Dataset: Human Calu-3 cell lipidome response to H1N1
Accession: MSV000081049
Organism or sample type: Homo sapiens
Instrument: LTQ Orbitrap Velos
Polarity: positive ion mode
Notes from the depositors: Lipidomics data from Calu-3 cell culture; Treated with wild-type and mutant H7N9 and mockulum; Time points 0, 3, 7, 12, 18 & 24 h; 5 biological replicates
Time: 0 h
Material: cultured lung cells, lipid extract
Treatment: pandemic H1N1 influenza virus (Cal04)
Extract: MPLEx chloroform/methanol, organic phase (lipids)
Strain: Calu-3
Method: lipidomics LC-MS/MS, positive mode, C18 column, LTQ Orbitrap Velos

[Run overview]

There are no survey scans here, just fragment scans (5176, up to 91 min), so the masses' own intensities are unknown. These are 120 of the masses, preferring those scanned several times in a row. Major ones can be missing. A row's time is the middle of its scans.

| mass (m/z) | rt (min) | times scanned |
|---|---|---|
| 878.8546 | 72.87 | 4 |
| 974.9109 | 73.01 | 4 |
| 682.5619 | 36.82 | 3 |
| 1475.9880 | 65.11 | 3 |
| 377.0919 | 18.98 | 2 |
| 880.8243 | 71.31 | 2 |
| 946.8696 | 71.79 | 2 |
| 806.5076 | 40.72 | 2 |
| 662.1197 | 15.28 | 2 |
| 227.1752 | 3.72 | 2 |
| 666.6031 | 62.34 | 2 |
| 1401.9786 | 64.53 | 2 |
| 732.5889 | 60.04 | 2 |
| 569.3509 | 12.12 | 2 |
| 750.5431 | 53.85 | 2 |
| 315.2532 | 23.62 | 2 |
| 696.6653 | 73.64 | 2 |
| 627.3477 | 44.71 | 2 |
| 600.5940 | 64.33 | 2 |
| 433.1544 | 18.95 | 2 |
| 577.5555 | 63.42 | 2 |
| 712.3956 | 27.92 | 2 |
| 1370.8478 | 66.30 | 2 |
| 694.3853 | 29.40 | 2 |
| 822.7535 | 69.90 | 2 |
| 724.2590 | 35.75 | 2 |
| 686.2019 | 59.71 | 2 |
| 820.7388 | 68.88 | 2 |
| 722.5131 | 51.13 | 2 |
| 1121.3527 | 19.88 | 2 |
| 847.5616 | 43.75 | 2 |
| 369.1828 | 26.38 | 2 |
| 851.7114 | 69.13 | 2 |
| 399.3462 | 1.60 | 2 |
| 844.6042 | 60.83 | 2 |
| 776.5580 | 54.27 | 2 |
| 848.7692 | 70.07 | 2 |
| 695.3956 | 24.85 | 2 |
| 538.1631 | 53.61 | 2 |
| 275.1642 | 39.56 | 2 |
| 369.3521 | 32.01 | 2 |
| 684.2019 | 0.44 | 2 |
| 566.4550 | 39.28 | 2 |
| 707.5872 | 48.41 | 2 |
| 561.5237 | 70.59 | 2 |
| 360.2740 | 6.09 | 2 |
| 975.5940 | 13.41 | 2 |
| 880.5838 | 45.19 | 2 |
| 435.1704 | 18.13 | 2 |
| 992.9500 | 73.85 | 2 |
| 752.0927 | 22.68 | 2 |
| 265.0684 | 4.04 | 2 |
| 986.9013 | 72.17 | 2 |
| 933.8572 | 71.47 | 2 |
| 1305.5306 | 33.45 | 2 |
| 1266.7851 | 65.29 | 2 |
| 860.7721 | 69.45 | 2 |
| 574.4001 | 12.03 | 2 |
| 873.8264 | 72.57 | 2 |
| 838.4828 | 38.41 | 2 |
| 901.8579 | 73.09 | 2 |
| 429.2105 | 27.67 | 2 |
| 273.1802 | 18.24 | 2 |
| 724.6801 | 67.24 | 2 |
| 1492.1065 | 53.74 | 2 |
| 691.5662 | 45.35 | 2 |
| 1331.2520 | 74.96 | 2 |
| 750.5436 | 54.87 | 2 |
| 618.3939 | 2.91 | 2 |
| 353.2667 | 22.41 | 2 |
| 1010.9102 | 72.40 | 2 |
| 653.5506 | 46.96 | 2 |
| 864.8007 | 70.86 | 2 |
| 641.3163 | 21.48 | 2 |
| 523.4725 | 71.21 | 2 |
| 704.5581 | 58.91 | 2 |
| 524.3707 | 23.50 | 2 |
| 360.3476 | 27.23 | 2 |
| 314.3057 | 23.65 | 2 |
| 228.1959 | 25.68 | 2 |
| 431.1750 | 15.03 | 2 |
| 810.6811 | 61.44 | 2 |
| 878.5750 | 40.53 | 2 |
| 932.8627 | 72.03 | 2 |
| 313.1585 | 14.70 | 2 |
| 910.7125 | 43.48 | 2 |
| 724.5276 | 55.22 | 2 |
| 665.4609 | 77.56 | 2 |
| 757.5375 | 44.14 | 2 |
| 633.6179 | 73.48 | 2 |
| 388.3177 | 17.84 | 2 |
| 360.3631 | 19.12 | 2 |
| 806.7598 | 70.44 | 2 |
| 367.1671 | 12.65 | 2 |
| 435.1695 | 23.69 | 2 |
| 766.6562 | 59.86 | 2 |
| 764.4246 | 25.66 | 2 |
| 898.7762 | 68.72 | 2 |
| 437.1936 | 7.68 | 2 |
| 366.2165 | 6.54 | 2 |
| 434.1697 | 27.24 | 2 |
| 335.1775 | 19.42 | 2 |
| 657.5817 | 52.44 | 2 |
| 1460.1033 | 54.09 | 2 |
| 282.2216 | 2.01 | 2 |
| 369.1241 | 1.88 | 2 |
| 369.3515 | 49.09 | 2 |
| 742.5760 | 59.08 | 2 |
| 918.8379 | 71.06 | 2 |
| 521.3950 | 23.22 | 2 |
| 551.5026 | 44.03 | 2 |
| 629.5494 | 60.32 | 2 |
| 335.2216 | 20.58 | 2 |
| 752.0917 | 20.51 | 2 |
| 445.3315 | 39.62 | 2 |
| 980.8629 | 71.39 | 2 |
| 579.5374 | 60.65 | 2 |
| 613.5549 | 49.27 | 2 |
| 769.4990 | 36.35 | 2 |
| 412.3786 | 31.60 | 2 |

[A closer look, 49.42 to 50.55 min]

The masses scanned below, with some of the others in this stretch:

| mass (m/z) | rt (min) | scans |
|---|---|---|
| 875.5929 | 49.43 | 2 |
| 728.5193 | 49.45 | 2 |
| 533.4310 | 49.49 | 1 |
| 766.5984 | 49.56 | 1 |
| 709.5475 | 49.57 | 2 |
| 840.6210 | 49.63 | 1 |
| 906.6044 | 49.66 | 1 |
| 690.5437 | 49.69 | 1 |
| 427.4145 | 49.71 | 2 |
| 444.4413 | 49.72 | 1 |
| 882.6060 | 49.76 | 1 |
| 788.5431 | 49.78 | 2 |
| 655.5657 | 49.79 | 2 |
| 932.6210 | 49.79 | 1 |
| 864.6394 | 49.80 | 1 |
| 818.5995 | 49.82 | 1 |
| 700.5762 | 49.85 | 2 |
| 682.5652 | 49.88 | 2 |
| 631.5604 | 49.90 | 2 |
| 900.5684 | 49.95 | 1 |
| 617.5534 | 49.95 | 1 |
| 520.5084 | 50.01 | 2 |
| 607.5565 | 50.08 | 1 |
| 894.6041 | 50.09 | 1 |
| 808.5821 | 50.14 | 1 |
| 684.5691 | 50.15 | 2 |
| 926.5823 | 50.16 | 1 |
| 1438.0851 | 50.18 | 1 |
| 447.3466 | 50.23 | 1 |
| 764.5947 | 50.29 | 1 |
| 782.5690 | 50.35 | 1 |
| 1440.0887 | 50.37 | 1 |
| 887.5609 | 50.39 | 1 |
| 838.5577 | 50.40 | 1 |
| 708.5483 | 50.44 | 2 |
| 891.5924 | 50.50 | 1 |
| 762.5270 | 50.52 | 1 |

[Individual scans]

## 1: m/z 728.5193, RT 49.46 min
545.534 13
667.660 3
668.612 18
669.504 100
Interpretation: Ion C38H76NNaO8P+, likely [M+Na]+ of C38H76NO8P; structure open. This scan alone may not settle the call.

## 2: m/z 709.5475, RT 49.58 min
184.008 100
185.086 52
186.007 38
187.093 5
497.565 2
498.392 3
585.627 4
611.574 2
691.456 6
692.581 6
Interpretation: Best ion formula, uncertain: C37H78N2O8P+.

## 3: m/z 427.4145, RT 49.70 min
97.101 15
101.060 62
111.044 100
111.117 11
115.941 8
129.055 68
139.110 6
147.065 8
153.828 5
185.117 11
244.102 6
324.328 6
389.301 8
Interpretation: Best ion formula, uncertain: C27H55O3+.

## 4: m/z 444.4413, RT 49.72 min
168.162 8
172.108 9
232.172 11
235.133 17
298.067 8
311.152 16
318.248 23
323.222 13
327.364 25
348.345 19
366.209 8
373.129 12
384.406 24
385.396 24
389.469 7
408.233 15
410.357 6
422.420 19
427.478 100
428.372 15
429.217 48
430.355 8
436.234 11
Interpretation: Best ion formula, uncertain: C27H58NO3+. This scan alone may not settle the call.

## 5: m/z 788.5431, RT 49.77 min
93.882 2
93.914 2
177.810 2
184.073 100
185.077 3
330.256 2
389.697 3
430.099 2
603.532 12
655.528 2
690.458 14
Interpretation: Probably PS 36:2, C42H78NO10P, as [M+H]+.
Fragment ions:
  603.532 C39H71O4+
  184.073 C5H15NO4P+

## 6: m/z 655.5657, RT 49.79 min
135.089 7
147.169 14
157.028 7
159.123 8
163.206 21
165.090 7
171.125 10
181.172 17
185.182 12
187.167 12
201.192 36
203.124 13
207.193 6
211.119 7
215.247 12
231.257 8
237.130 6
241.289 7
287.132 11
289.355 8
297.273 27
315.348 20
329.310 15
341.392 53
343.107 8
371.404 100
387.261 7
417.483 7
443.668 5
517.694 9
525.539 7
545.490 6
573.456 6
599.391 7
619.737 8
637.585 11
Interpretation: Ion formula C43H75O4+; adduct and structure open. This scan alone may not settle the call.

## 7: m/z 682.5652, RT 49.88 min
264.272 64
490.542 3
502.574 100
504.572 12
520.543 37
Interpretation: Best ion formula, uncertain: C40H76NO7+. This scan alone may not settle the call. Some main peaks are unassigned, so the spectrum may be mixed.

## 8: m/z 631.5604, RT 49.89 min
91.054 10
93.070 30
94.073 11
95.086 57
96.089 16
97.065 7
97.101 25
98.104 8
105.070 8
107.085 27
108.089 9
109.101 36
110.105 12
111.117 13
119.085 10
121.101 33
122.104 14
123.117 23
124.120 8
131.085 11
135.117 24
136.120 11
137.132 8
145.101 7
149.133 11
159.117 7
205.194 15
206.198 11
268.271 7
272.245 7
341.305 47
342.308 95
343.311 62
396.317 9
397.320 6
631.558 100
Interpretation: By mass alone: 159.117 C12H15+, 149.133 C11H17+, 145.101 C11H13+, 137.132 C10H17+, 135.117 C10H15+, 131.085 C10H11+, 123.117 C9H15+, 121.101 C9H13+, 119.085 C9H11+, 111.117 C8H15+, 109.101 C8H13+, 107.085 C8H11+, 105.070 C8H9+, 97.101 C7H13+, 97.065 C6H9O+, 95.086 C7H11+, 93.070 C7H9+, 91.054 C7H7+. No formula scored well. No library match.

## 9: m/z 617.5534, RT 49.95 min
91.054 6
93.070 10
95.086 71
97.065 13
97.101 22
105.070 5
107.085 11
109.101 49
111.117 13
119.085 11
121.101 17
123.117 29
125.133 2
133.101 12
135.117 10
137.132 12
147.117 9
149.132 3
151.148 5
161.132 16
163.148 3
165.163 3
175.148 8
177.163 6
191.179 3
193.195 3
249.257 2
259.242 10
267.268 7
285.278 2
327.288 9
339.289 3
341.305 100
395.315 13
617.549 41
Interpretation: Best ion formula, uncertain: C40H73O4+.
Fragment ions:
  617.549 C40H73O4+ (precursor)
  395.315 C24H43O4+
  341.305 C21H41O3+
  327.288 C20H39O3+
  267.268 C18H35O+
  259.242 C19H31+
  177.163 C13H21+
  175.148 C13H19+
  161.132 C12H17+
  151.148 C11H19+
  147.117 C11H15+
  137.132 C10H17+
  135.117 C10H15+
  133.101 C10H13+
  123.117 C9H15+
  121.101 C9H13+
  119.085 C9H11+
  111.117 C8H15+
  109.101 C8H13+
  107.085 C8H11+
  105.070 C8H9+
  97.101 C7H13+
  97.065 C6H9O+
  95.086 C7H11+
  93.070 C7H9+
  91.054 C7H7+

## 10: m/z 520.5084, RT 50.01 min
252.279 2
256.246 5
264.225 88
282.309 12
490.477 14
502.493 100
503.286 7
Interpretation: Ion formula C34H66NO2+; adduct and structure open. This scan alone may not settle the call.

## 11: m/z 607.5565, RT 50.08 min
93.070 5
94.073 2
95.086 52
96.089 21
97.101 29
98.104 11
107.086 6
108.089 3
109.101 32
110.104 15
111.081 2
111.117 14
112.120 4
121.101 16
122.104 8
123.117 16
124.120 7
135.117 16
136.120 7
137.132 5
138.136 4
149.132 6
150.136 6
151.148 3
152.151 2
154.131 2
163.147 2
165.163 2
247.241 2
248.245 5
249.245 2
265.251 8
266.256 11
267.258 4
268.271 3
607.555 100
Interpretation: By mass alone: 151.148 C11H19+, 149.132 C11H17+, 137.132 C10H17+, 135.117 C10H15+, 123.117 C9H15+, 121.101 C9H13+, 111.117 C8H15+, 109.101 C8H13+, 107.086 C8H11+, 97.101 C7H13+, 95.086 C7H11+, 93.070 C7H9+. Tentative formulas, best first: C41H71N2O+, score 0.14. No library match.

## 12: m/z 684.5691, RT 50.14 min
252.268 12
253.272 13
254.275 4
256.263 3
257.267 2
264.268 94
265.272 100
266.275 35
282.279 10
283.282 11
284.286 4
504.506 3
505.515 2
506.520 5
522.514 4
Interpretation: Best ion formula, uncertain: C40H79NO5P+. Another ion of the same compound would help confirm this. Some main peaks are unassigned, so the spectrum may be mixed.

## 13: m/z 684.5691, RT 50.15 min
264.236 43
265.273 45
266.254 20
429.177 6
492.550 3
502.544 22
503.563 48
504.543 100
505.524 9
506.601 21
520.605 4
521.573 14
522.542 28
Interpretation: Reads as inorganic or metal-containing ion.

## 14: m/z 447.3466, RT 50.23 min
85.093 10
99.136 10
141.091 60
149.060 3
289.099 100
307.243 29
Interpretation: Best ion formula, uncertain: C28H47O4+. Some main peaks are unassigned, so the spectrum may be mixed.

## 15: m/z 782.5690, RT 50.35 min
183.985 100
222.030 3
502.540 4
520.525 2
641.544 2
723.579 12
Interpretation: Best ion formula, uncertain: C44H81NO8P+. Some main peaks are unassigned, so the spectrum may be mixed.

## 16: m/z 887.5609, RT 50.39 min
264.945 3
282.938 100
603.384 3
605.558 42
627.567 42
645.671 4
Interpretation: Best ion formula, uncertain: C47H84O13P+. This scan alone may not settle the call. Some main peaks are unassigned, so the spectrum may be mixed.

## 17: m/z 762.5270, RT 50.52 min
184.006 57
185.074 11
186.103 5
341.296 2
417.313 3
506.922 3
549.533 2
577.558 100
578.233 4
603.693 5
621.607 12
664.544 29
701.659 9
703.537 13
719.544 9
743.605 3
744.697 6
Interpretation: Ion formula C40H77NO10P+; adduct and structure open. This scan alone may not settle the call.

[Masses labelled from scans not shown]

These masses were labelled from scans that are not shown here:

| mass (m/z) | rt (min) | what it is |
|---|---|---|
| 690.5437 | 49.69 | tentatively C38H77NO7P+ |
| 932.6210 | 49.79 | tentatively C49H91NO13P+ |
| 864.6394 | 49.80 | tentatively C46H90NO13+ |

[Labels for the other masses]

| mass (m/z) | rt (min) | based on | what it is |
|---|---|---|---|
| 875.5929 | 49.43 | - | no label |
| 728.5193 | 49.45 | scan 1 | probably C38H76NO8P [M+Na]+ |
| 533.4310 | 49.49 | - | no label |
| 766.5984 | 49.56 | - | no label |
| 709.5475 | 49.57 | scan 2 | tentatively C37H78N2O8P+ |
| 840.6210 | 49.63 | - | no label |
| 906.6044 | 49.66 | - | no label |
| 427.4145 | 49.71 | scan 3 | tentatively C27H55O3+ |
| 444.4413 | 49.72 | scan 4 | tentatively C27H58NO3+ |
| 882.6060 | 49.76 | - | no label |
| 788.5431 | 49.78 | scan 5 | likely PS 36:2, C42H78NO10P [M+H]+ |
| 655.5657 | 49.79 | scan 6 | probably C43H75O4+ |
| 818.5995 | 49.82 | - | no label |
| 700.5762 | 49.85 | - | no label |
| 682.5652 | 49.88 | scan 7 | tentatively C40H76NO7+ (the spectrum may be mixed) |
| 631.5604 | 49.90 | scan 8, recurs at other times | no label (perhaps background, or a peak's tail) |
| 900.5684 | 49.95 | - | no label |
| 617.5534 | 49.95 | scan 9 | tentatively C40H73O4+ |
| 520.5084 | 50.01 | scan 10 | probably C34H66NO2+ |
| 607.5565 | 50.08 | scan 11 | no label |
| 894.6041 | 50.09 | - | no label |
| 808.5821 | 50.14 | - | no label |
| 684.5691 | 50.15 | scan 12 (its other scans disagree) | tentatively C40H79NO5P+ (the spectrum may be mixed) |
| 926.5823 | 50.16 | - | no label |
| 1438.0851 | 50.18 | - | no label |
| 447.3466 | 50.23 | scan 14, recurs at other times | tentatively C28H47O4+ (the spectrum may be mixed) (perhaps background, or a peak's tail) |
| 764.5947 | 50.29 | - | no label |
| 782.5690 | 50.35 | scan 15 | tentatively C44H81NO8P+ (the spectrum may be mixed) |
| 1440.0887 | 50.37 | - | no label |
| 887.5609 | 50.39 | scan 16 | tentatively C47H84O13P+ (the spectrum may be mixed) |
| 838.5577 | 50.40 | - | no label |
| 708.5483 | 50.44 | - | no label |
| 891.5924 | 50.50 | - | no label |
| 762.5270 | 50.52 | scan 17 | probably C40H77NO10P+ |